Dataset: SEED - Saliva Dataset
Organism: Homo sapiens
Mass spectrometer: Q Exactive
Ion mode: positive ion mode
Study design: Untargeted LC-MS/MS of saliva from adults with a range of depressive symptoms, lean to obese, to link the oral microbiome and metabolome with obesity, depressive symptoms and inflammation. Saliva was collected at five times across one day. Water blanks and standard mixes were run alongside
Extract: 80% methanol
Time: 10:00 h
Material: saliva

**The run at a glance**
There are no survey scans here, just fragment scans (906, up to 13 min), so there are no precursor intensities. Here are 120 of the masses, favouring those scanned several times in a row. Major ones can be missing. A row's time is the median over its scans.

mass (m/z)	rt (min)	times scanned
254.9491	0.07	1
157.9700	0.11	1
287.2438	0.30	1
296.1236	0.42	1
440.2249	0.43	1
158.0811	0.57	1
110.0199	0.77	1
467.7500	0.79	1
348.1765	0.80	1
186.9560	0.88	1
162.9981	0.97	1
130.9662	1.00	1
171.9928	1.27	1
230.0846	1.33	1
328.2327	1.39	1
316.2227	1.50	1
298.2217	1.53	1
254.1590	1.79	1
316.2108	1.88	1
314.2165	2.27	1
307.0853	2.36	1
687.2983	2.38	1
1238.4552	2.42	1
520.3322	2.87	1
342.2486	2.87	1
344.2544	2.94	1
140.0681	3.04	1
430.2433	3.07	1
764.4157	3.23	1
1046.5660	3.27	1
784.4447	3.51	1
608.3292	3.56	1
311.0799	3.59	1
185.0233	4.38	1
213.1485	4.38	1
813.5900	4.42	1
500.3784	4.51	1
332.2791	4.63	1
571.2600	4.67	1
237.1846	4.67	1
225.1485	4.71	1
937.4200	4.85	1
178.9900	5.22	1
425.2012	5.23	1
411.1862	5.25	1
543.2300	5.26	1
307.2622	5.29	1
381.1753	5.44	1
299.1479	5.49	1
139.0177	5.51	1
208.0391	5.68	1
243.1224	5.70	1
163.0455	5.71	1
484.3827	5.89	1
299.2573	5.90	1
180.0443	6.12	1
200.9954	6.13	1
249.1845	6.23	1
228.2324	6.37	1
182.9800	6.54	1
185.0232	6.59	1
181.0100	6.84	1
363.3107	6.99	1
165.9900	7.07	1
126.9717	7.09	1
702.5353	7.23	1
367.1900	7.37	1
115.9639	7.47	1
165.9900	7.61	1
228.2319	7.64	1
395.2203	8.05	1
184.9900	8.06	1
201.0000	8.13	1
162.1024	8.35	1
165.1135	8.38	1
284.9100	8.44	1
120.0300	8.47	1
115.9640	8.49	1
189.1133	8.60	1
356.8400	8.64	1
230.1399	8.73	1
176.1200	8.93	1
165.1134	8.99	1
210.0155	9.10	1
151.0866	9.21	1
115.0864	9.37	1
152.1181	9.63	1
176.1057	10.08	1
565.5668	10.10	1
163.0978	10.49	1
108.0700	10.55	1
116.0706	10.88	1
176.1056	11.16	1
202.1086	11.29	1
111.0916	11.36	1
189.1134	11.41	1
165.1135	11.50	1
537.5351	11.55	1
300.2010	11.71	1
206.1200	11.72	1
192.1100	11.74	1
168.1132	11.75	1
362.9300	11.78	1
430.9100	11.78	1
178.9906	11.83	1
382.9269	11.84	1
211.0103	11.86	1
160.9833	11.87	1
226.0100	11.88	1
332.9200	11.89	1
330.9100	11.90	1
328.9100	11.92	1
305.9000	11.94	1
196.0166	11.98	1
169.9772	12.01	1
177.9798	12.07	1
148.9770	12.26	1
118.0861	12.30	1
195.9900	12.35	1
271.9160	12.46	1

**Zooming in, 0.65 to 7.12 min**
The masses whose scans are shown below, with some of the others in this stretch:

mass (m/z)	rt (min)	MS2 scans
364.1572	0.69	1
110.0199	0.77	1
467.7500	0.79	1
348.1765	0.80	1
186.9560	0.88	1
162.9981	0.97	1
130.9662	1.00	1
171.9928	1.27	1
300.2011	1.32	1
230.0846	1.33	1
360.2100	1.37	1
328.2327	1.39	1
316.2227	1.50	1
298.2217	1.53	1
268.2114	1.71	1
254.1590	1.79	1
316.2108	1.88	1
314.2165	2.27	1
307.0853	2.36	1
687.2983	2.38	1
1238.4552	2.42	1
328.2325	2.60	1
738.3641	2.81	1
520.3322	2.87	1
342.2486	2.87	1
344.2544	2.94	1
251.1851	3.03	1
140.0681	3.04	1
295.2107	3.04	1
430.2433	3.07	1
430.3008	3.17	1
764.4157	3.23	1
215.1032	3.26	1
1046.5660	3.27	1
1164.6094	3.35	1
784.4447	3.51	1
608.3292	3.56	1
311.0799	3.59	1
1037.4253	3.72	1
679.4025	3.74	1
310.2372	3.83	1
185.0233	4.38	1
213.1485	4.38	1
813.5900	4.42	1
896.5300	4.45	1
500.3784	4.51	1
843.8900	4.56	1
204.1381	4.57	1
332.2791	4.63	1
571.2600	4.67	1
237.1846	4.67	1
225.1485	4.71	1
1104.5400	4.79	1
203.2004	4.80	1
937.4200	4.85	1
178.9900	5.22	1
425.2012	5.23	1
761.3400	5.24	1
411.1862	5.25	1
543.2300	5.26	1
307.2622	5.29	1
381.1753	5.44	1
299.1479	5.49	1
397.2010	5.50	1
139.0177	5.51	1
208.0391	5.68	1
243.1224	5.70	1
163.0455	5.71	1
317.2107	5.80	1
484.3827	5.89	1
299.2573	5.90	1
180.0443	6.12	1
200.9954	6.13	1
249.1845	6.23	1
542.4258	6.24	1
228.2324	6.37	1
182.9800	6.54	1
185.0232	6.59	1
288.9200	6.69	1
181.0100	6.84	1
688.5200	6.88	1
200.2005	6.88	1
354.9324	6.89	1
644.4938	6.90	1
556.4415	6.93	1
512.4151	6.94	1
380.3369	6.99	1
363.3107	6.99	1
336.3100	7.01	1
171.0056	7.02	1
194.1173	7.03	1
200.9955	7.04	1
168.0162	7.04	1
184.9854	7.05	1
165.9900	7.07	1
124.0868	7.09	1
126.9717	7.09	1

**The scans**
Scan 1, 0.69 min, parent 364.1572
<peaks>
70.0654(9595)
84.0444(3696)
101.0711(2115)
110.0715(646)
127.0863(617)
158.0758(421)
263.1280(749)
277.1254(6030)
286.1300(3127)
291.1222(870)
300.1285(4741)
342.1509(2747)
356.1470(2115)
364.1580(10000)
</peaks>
Fragments with one fitting formula: 101.0711 C4H9N2O+, 84.0444 C4H6NO+, 70.0654 C4H8N+. Commonly read as 84.0444 (glutamate or glutamine fragment), 70.0654 (proline immonium), though other structures fit.

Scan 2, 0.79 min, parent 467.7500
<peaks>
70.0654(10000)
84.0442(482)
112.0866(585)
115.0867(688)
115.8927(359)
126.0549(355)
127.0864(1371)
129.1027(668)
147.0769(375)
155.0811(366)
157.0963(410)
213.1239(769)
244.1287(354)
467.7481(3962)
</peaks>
Fragments with one fitting formula: 129.1027 C6H13N2O+, 115.0867 C5H11N2O+, 112.0866 C5H10N3+, 70.0654 C4H8N+. Commonly read as 70.0654 (proline immonium), though other structures fit.

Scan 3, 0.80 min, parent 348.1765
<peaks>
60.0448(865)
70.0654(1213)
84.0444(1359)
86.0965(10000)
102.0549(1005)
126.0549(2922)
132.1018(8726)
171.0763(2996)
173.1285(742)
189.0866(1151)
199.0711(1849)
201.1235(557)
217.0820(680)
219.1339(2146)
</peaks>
C14H26N3O7+; most likely C14H25N3O7 as [M+H]+. No structure assigned. Class: Polypeptides.
Peaks:
m/z 60.0448 C2H6NO+
m/z 70.0654 C4H8N+
m/z 84.0444 C4H6NO+
m/z 86.0965 C5H12N+
m/z 102.0549 C4H8NO2+
m/z 126.0549 C6H8NO2+
m/z 132.1018 C6H14NO2+
m/z 171.0763 C7H11N2O3+ (C7H15NO4 lost)
m/z 173.1285 C8H17N2O2+ (C6H9NO5 lost)
m/z 189.0866 C7H13N2O4+ (C7H13NO3 lost)
m/z 199.0711 C8H11N2O4+ (C6H15NO3 lost)
m/z 201.1235 C9H17N2O3+ (C5H9NO4 lost)
m/z 217.0820 C8H13N2O5+ (C6H13NO2 lost)
m/z 219.1339 C9H19N2O4+ (C5H7NO3 lost)
Possible structures for C14H25N3O7 [M+H]+ (probability):
Glu-Ser-Leu, CC(C)CC(NC(=O)C(CO)NC(=O)C(N)CCC(=O)O)C(=O)O: 10%
Glu-Ser-Ile, CCC(C)C(NC(=O)C(CO)NC(=O)C(N)CCC(=O)O)C(=O)O: 4%
something else: 86%

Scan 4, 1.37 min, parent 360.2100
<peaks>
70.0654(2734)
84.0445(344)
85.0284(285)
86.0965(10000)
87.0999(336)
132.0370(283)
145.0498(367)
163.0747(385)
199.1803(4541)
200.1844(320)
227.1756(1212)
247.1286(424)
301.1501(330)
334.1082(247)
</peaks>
C16H30N3O6+; most likely C16H29N3O6 as [M+H]+. No structure assigned.
Peaks:
m/z 70.0654 C4H8N+
m/z 86.0965 C5H12N+
m/z 199.1803 C11H23N2O+ (C5H7NO5 lost)
m/z 227.1756 C12H23N2O2+ (C4H7NO4 lost)
m/z 247.1286 C10H19N2O5+ (C6H11NO lost)
Possible structures for C16H29N3O6 [M+H]+ (probability):
Ile-Ile-Asp, CCC(C)C(N)C(=O)NC(C(=O)NC(CC(=O)O)C(=O)O)C(C)CC: 11%
Ile-Leu-Asp, CCC(C)C(N)C(=O)NC(CC(C)C)C(=O)NC(CC(=O)O)C(=O)O: 9%
Leu-Ile-Asp, CCC(C)C(NC(=O)C(N)CC(C)C)C(=O)NC(CC(=O)O)C(=O)O: 8%
Leu-Leu-Asp, CC(C)CC(N)C(=O)NC(CC(C)C)C(=O)NC(CC(=O)O)C(=O)O: 6%
something else: 66%

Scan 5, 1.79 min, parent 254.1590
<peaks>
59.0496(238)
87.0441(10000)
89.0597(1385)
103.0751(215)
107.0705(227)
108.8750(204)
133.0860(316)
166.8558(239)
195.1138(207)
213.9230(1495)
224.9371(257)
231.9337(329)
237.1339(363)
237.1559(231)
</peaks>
C10H24NO6+; most likely C10H20O6 as [M+NH4]+. No structure assigned.
Peaks:
m/z 87.0441 C4H7O2+
m/z 89.0597 C4H9O2+ (C6H15NO4 lost)

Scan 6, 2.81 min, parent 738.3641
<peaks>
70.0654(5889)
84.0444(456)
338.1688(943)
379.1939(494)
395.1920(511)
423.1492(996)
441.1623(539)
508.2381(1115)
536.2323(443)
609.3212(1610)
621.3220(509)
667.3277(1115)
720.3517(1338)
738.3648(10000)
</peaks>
C31H53N7NaO12+; most likely C31H53N7O12 as [M+Na]+. No structure assigned.
Peaks:
m/z 70.0654 C4H8N+
m/z 84.0444 C4H6NO+
m/z 609.3212 C26H46N6NaO9+ (C5H7NO3 lost)
m/z 720.3517 C31H51N7NaO11+ (H2O lost)
m/z 738.3648 C31H53N7NaO12+ (precursor)

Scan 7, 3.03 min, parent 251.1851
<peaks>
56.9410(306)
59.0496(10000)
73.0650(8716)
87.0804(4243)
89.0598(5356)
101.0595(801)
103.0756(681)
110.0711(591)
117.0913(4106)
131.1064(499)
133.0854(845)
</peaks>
C12H27O5+; most likely C12H26O5 as [M+H]+. No structure assigned. Class: Organooxygen compounds.
Peaks:
m/z 59.0496 C3H7O+ (C9H20O4 lost)
m/z 73.0650 C4H9O+ (C8H18O4 lost)
m/z 87.0804 C5H11O+ (C7H16O4 lost)
m/z 89.0598 C4H9O2+ (C8H18O3 lost)
m/z 101.0595 C5H9O2+
m/z 103.0756 C5H11O2+ (C7H16O3 lost)
m/z 117.0913 C6H13O2+ (C6H14O3 lost)
m/z 131.1064 C7H15O2+ (C5H12O3 lost)
m/z 133.0854 C6H13O3+ (C6H14O2 lost)

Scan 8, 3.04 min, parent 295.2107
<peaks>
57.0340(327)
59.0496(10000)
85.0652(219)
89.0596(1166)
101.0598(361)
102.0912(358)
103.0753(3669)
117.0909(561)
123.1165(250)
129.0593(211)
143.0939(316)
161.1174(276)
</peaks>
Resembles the [M+H]+ spectrum of PPG (5) (CC(O)COC(C)COC(C)COC(C)COC(C)CO, m/z 309.2272); the precursor differs by -CH2. So [M+H]+ of C14H30O6. Reads as one CH2 fewer (demethylated form or lower homolog).
Peaks:
m/z 57.0340 C3H5O+
m/z 59.0496 C3H7O+
m/z 85.0652 C5H9O+
m/z 101.0598 C5H9O2+
m/z 103.0753 C5H11O2+ (C9H20O4 lost)
m/z 117.0909 C6H13O2+ (C8H18O4 lost)
m/z 123.1165 C9H15+
m/z 161.1174 C8H17O3+ (C6H14O3 lost)

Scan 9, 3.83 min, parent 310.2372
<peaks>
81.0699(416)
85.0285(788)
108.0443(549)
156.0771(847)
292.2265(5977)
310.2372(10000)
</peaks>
Tentative composition C18H32NO3+.
Peaks:
m/z 81.0699 C6H9+
m/z 85.0285 C4H5O2+
m/z 108.0443 C6H6NO+
m/z 292.2265 C18H30NO2+ (H2O lost)
m/z 310.2372 C18H32NO3+ (precursor)
Possible structures for C18H31NO3 [M+H]+ (probability):
CCCCCCCCCN(C)CC(O)c1ccc(O)c(O)c1: 13%
12'-hydroxy-8'-multijuguinol, Cc1nc(CCCCCCCC(O)CCCCO)ccc1O: 6%
12'-hydroxy-7'-multijuguinol, Cc1nc(CCCCCCC(O)CCCCCO)ccc1O: 4%
something else: 77%

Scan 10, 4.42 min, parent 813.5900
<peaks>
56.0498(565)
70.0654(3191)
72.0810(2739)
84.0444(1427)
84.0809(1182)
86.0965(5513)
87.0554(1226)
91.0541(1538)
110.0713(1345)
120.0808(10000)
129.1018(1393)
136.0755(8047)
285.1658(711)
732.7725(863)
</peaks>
Fragments with one fitting formula: 120.0808 C8H10N+, 91.0541 C7H7+, 87.0554 C3H7N2O+, 86.0965 C5H12N+, 84.0809 C5H10N+, 84.0444 C4H6NO+, 72.0810 C4H10N+, 70.0654 C4H8N+, 56.0498 C3H6N+. Commonly read as 120.0808 (phenylalanine immonium), 91.0541 (benzyl or tropylium), 86.0965 (leucine or isoleucine immonium), though other structures fit.

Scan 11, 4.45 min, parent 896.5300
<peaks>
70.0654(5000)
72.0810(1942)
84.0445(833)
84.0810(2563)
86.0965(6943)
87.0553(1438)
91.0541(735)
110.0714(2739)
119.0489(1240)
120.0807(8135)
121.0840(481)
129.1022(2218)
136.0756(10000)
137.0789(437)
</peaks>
Fragments with one fitting formula: 120.0807 C8H10N+, 91.0541 C7H7+, 87.0553 C3H7N2O+, 86.0965 C5H12N+, 84.0810 C5H10N+, 84.0445 C4H6NO+, 72.0810 C4H10N+, 70.0654 C4H8N+. Commonly read as 120.0807 (phenylalanine immonium), 86.0965 (leucine or isoleucine immonium), 84.0810 (lysine or pipecolate immonium), though other structures fit.

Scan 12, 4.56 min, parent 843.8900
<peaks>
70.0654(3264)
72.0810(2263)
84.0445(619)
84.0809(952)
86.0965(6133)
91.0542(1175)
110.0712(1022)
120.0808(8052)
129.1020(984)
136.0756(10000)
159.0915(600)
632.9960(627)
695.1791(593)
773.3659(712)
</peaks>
Fragments with one fitting formula: 159.0915 C10H11N2+, 120.0808 C8H10N+, 91.0542 C7H7+, 86.0965 C5H12N+, 84.0809 C5H10N+, 84.0445 C4H6NO+, 72.0810 C4H10N+, 70.0654 C4H8N+. Commonly read as 120.0808 (phenylalanine immonium), 86.0965 (leucine or isoleucine immonium), 70.0654 (proline immonium), though other structures fit.

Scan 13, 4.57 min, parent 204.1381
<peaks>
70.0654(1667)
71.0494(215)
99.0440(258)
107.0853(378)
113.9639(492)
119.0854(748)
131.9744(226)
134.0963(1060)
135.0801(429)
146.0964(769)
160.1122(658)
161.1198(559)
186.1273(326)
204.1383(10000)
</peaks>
Tentative composition C13H18NO+.
Peaks:
m/z 70.0654 C4H8N+ (C9H10O lost)
m/z 71.0494 C4H7O+ (C9H11N lost)
m/z 107.0853 C8H11+ (C5H7NO lost)
m/z 119.0854 C9H11+ (C4H7NO lost)
m/z 134.0963 C9H12N+ (C4H6O lost)
m/z 135.0801 C9H11O+ (C4H7N lost)
m/z 146.0964 C10H12N+ (C3H6O lost)
m/z 160.1122 C11H14N+ (C2H4O lost)
m/z 161.1198 C11H15N+•
m/z 186.1273 C13H16N+ (H2O lost)
m/z 204.1383 C13H18NO+ (precursor)

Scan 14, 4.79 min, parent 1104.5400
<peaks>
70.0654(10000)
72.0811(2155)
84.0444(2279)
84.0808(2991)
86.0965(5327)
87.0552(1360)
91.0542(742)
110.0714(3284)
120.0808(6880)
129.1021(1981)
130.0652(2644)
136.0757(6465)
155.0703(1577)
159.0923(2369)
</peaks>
Fragments with one fitting formula: 130.0652 C9H8N+, 120.0808 C8H10N+, 91.0542 C7H7+, 87.0552 C3H7N2O+, 86.0965 C5H12N+, 84.0808 C5H10N+, 84.0444 C4H6NO+, 72.0811 C4H10N+, 70.0654 C4H8N+. Commonly read as 130.0652 (indole methylene), 120.0808 (phenylalanine immonium), 86.0965 (leucine or isoleucine immonium), though other structures fit.

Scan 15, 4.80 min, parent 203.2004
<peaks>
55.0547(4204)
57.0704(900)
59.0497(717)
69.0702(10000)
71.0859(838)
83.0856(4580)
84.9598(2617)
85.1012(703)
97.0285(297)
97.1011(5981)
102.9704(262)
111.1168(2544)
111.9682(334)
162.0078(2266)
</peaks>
C12H27O2+; most likely C12H26O2 as [M+H]+. No structure assigned.
Peaks:
m/z 55.0547 C4H7+
m/z 57.0704 C4H9+ (C8H18O2 lost)
m/z 59.0497 C3H7O+ (C9H20O lost)
m/z 69.0702 C5H9+
m/z 71.0859 C5H11+ (C7H16O2 lost)
m/z 83.0856 C6H11+
m/z 85.1012 C6H13+ (C6H14O2 lost)
m/z 97.1011 C7H13+
m/z 111.1168 C8H15+

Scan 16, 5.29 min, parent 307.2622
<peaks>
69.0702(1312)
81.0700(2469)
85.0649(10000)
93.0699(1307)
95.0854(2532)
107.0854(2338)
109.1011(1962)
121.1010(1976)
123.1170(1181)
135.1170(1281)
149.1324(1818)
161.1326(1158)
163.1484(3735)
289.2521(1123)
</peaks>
Composition C20H35O2+; not identified further.
Peaks:
m/z 69.0702 C5H9+
m/z 81.0700 C6H9+
m/z 85.0649 C5H9O+
m/z 93.0699 C7H9+
m/z 95.0854 C7H11+
m/z 107.0854 C8H11+
m/z 109.1011 C8H13+ (C12H22O2 lost)
m/z 121.1010 C9H13+ (C11H22O2 lost)
m/z 123.1170 C9H15+ (C11H20O2 lost)
m/z 135.1170 C10H15+ (C10H20O2 lost)
m/z 149.1324 C11H17+ (C9H18O2 lost)
m/z 161.1326 C12H17+ (C8H18O2 lost)
m/z 163.1484 C12H19+ (C8H16O2 lost)
m/z 289.2521 C20H33O+ (H2O lost)

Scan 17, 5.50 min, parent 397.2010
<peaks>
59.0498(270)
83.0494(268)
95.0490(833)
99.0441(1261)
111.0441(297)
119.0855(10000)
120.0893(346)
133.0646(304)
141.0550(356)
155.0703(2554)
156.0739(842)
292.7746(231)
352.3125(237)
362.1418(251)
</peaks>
Composition C24H29O5+; not identified further.
Peaks:
m/z 95.0490 C6H7O+
m/z 99.0441 C5H7O2+
m/z 119.0855 C9H11+
m/z 155.0703 C8H11O3+
Possible structures for C24H30O6 [M+H-H2O]+ (probability):
Dimethyldibenzylidene sorbitol, Cc1ccc(C2OC3COC(c4ccc(C)c(C)c4)OC3C(C(O)CO)O2)cc1C: 21%
Cc1ccc(C)c(C2OC3COC(c4cc(C)ccc4C)OC3C(C(O)CO)O2)c1: 7%
something else: 72%

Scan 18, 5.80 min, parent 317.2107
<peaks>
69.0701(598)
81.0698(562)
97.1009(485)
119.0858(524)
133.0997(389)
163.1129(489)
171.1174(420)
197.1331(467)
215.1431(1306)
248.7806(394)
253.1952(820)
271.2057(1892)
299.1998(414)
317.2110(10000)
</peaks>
Composition C20H29O3+; not identified further.
Peaks:
m/z 69.0701 C5H9+
m/z 81.0698 C6H9+
m/z 97.1009 C7H13+
m/z 119.0858 C9H11+ (C11H18O3 lost)
m/z 171.1174 C13H15+ (C7H14O3 lost)
m/z 197.1331 C15H17+ (C5H12O3 lost)
m/z 215.1431 C15H19O+ (C5H10O2 lost)
m/z 253.1952 C19H25+ (CH2O2 + H2O lost)
m/z 271.2057 C19H27O+ (CH2O2 lost)
m/z 299.1998 C20H27O2+ (H2O lost)
m/z 317.2110 C20H29O3+ (precursor)

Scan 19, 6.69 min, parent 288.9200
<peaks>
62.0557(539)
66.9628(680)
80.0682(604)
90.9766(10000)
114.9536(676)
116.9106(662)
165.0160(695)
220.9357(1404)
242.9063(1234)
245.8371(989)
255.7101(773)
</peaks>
Likely inorganic or metal-containing ion. A better scan would help confirm this.

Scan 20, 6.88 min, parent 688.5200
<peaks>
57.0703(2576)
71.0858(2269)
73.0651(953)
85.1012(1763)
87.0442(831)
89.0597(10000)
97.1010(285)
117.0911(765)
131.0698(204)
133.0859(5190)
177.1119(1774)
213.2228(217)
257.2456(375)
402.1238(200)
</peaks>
Tentatively CCCCCCCCCCCCOCCOCCOCCOCCOCCOCCOCCOCCOCCOCCOCCO or a related isomer (C34H70O12, [M+NH4]+). Class: Organooxygen compounds.
Peaks:
m/z 57.0703 C4H9+
m/z 71.0858 C5H11+
m/z 73.0651 C4H9O+
m/z 85.1012 C6H13+
m/z 87.0442 C4H7O2+
m/z 89.0597 C4H9O2+
m/z 117.0911 C6H13O2+
m/z 133.0859 C6H13O3+
m/z 177.1119 C8H17O4+

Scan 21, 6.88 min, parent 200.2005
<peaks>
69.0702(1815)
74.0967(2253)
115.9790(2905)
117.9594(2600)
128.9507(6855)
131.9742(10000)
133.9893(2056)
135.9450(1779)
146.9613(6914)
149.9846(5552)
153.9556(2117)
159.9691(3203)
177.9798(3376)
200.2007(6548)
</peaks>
Tentative composition C12H26NO+. The call may need more than this one scan. Much of the strong signal is not assigned to this ion.

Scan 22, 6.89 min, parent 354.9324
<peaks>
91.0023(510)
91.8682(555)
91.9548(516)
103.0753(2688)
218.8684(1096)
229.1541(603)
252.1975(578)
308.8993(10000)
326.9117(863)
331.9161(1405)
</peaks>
Likely inorganic or metal-containing ion.

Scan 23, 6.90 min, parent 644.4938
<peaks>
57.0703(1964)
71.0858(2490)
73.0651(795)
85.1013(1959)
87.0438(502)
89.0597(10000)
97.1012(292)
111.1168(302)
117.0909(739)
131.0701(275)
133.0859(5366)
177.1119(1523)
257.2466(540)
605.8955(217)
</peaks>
Tentatively CCCCCCCCCCCCOCCOCCOCCOCCOCCOCCOCCOCCOCCOCCO or a related isomer (C32H66O11, [M+NH4]+). Class: Organooxygen compounds.
Peaks:
m/z 57.0703 C4H9+
m/z 71.0858 C5H11+
m/z 73.0651 C4H9O+
m/z 85.1013 C6H13+
m/z 87.0438 C4H7O2+
m/z 89.0597 C4H9O2+
m/z 117.0909 C6H13O2+
m/z 133.0859 C6H13O3+
m/z 177.1119 C8H17O4+
m/z 257.2466 C16H33O2+

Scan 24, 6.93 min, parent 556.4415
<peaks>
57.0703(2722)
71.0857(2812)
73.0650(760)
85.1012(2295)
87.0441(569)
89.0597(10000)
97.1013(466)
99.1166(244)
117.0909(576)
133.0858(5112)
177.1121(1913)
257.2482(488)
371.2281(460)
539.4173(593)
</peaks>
Likely Octaethylene glycol monododecyl ether, CCCCCCCCCCCCOCCOCCOCCOCCOCCOCCOCCOCCO or a close isomer (C28H58O9, [M+NH4]+). Class: Organooxygen compounds.
Peaks:
m/z 57.0703 C4H9+
m/z 71.0857 C5H11+
m/z 73.0650 C4H9O+
m/z 85.1012 C6H13+
m/z 87.0441 C4H7O2+
m/z 89.0597 C4H9O2+
m/z 97.1013 C7H13+
m/z 117.0909 C6H13O2+
m/z 133.0858 C6H13O3+
m/z 177.1121 C8H17O4+
m/z 257.2482 C16H33O2+
m/z 371.2281 C16H35O9+ (C12H27N lost)
m/z 539.4173 C28H59O9+ (NH3 lost)

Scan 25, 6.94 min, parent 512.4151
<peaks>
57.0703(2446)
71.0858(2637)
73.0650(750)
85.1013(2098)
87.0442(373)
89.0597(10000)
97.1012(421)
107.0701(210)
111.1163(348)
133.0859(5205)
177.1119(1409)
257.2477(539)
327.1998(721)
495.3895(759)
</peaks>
Tentatively Dodecylheptaglycol, CCCCCCCCCCCCOCCOCCOCCOCCOCCOCCOCCO or a related isomer (C26H54O8, [M+NH4]+). Class: Organooxygen compounds.
Peaks:
m/z 57.0703 C4H9+
m/z 71.0858 C5H11+
m/z 73.0650 C4H9O+
m/z 85.1013 C6H13+
m/z 89.0597 C4H9O2+
m/z 97.1012 C7H13+
m/z 133.0859 C6H13O3+
m/z 177.1119 C8H17O4+
m/z 257.2477 C16H33O2+
m/z 327.1998 C14H31O8+ (C12H27N lost)
m/z 495.3895 C26H55O8+ (NH3 lost)

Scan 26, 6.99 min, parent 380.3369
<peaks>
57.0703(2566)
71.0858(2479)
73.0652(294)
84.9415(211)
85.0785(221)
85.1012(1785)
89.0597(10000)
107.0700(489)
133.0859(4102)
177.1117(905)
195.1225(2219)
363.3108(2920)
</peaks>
Likely 3,6,9,12-Tetraoxatetracosan-1-ol, CCCCCCCCCCCCOCCOCCOCCOCCO or a close isomer (C20H42O5, [M+NH4]+). Class: Organooxygen compounds.
Peaks:
m/z 57.0703 C4H9+
m/z 71.0858 C5H11+
m/z 85.1012 C6H13+
m/z 107.0700 C4H11O3+
m/z 195.1225 C8H19O5+ (C12H27N lost)
m/z 363.3108 C20H43O5+ (NH3 lost)

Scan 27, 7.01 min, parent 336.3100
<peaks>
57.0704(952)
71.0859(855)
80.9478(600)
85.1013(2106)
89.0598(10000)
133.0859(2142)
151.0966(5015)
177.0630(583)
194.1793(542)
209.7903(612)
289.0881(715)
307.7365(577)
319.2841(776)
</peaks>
Tentatively Triethylene Glycol Monododecyl Ether, CCCCCCCCCCCCOCCOCCOCCO or a related isomer (C18H38O4, [M+NH4]+). Class: Organooxygen compounds.
Peaks:
m/z 57.0704 C4H9+
m/z 71.0859 C5H11+
m/z 85.1013 C6H13+
m/z 151.0966 C6H15O4+ (C12H27N lost)
m/z 319.2841 C18H39O4+ (NH3 lost)

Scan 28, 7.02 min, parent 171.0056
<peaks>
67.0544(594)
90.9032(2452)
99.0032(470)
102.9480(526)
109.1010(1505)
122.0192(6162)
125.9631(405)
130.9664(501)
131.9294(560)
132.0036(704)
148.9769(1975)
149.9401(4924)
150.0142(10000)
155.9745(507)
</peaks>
Tentative composition C8H4NaO3+. Another ion of the same compound would help confirm this. Much of the strong signal is not assigned to this ion.

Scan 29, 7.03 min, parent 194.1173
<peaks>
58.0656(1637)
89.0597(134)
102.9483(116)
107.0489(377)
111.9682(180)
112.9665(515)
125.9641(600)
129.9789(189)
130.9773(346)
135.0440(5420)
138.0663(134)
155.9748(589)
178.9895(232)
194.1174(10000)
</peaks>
Composition C11H16NO2+; not identified further. A better scan would help confirm this.
Peaks:
m/z 58.0656 C3H8N+ (C8H8O2 lost)
m/z 107.0489 C7H7O+ (C4H9NO lost)
m/z 135.0440 C8H7O2+ (C3H9N lost)
m/z 194.1174 C11H16NO2+ (precursor)

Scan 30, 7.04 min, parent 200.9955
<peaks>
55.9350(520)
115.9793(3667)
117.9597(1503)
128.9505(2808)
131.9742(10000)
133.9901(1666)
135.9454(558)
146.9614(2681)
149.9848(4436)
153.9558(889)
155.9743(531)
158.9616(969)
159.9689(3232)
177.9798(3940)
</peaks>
Likely inorganic or metal-containing ion.

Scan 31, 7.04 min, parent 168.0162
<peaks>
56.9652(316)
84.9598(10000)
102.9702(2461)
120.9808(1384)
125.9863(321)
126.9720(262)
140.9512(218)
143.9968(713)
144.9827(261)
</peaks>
Likely inorganic or metal-containing ion.

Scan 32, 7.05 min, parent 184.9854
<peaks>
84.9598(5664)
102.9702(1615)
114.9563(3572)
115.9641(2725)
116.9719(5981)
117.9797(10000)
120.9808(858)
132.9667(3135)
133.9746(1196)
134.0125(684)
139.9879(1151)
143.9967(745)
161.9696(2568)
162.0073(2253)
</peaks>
Likely inorganic or metal-containing ion.

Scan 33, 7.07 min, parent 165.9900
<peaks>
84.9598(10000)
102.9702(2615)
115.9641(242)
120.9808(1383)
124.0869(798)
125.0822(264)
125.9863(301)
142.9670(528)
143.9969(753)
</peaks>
Likely inorganic or metal-containing ion. A better scan would help confirm this.

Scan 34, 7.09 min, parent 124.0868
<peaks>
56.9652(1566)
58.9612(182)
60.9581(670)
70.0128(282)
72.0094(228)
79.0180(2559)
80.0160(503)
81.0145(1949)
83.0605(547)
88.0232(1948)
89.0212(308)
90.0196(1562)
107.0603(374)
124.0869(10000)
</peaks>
Tentative composition C6H10N3+.

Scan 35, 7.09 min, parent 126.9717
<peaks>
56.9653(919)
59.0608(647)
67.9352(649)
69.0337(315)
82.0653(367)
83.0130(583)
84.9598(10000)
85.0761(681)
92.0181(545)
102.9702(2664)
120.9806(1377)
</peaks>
Likely inorganic or metal-containing ion.

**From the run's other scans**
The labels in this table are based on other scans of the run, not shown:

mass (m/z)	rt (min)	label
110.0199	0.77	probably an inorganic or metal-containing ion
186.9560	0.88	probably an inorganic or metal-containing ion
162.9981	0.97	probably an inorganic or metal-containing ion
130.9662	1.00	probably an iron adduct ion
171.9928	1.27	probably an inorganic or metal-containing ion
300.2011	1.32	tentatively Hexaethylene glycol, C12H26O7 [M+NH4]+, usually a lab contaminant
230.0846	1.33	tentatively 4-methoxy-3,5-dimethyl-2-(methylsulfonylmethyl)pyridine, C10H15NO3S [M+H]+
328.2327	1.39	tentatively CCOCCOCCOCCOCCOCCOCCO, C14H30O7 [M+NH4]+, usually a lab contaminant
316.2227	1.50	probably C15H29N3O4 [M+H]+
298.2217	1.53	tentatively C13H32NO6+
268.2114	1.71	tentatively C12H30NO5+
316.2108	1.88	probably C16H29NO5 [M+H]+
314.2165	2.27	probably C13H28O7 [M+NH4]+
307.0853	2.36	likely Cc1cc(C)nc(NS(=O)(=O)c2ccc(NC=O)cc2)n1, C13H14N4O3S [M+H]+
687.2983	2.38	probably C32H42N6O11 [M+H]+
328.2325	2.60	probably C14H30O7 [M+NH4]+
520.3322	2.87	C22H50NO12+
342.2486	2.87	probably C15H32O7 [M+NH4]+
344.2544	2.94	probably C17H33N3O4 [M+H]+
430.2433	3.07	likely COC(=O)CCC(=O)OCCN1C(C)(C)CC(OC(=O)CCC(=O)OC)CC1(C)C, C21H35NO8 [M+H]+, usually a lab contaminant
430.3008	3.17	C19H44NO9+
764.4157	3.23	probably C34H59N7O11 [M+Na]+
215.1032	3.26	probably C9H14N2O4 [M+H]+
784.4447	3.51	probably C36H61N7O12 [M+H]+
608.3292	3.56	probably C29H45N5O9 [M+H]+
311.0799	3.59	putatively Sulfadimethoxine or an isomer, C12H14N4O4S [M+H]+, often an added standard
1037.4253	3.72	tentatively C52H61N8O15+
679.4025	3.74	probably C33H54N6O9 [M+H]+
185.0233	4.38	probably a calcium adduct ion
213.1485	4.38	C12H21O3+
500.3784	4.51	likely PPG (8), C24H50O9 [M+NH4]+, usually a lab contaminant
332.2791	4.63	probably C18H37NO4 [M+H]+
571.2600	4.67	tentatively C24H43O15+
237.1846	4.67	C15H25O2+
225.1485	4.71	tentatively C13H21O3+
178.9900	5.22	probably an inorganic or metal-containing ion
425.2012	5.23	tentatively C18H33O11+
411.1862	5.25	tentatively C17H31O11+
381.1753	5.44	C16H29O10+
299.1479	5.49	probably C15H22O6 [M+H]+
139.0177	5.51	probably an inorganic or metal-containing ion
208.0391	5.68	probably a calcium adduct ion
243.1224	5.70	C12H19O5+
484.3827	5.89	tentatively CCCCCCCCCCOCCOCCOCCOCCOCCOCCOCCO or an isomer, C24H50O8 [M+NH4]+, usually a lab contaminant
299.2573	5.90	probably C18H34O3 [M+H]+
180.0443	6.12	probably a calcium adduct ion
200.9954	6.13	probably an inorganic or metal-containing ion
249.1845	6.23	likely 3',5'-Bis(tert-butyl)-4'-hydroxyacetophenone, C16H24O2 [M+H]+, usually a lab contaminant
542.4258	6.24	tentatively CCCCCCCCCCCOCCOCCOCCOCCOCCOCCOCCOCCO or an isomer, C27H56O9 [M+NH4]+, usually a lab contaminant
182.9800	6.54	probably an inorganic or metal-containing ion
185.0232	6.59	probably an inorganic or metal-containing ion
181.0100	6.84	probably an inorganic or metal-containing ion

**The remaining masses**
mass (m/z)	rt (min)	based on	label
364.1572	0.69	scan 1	unassigned
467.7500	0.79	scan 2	unassigned
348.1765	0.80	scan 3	probably C14H25N3O7 [M+H]+
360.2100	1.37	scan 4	probably C16H29N3O6 [M+H]+
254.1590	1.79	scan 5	probably C10H20O6 [M+NH4]+
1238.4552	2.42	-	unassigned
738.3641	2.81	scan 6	probably C31H53N7O12 [M+Na]+
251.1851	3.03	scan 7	probably C12H26O5 [M+H]+
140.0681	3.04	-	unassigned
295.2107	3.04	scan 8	probably C14H30O6 [M+H]+
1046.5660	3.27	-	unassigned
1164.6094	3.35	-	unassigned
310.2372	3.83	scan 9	tentatively C18H32NO3+
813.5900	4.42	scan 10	unassigned
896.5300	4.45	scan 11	unassigned
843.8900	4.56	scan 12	unassigned
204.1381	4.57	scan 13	tentatively C13H18NO+
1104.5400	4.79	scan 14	unassigned
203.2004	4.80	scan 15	probably C12H26O2 [M+H]+
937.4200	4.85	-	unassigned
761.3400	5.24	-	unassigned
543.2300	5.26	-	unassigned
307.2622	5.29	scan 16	C20H35O2+
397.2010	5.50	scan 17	C24H29O5+
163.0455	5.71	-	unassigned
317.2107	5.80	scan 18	C20H29O3+
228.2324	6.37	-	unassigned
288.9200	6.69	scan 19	probably an inorganic or metal-containing ion
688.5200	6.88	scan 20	tentatively CCCCCCCCCCCCOCCOCCOCCOCCOCCOCCOCCOCCOCCOCCOCCO or an isomer, C34H70O12 [M+NH4]+, usually a lab contaminant
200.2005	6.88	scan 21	tentatively C12H26NO+ (the spectrum may be mixed)
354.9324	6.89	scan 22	probably an inorganic or metal-containing ion
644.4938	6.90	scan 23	tentatively CCCCCCCCCCCCOCCOCCOCCOCCOCCOCCOCCOCCOCCOCCO or an isomer, C32H66O11 [M+NH4]+, usually a lab contaminant
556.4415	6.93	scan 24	likely Octaethylene glycol monododecyl ether or an isomer, C28H58O9 [M+NH4]+, usually a lab contaminant
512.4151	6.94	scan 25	tentatively Dodecylheptaglycol or an isomer, C26H54O8 [M+NH4]+, usually a lab contaminant
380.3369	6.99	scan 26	likely 3,6,9,12-Tetraoxatetracosan-1-ol or an isomer, C20H42O5 [M+NH4]+, usually a lab contaminant
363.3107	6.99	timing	probably [M+H]+ of the molecule that gives 380.3369 (likely 3,6,9,12-Tetraoxatetracosan-1-ol or an isomer), usually a lab contaminant
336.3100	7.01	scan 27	tentatively Triethylene Glycol Monododecyl Ether or an isomer, C18H38O4 [M+NH4]+, usually a lab contaminant
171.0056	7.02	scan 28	tentatively C8H4NaO3+ (the spectrum may be mixed)
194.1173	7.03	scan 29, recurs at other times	probably C11H16NO2+ (perhaps background, or a peak's tail)
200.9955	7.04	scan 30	probably an inorganic or metal-containing ion
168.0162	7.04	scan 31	probably an inorganic or metal-containing ion
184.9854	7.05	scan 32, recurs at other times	probably an inorganic or metal-containing ion (perhaps background, or a peak's tail)
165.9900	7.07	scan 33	probably an inorganic or metal-containing ion
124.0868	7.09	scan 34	tentatively C6H10N3+
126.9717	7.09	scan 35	probably an inorganic or metal-containing ion

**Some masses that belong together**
- At 6.99 min, 2 masses probably come from one molecule, likely 3,6,9,12-Tetraoxatetracosan-1-ol or an isomer (C20H42O5), usually a lab contaminant: 380.3369 [M+NH4]+ and 363.3107 [M+H]+.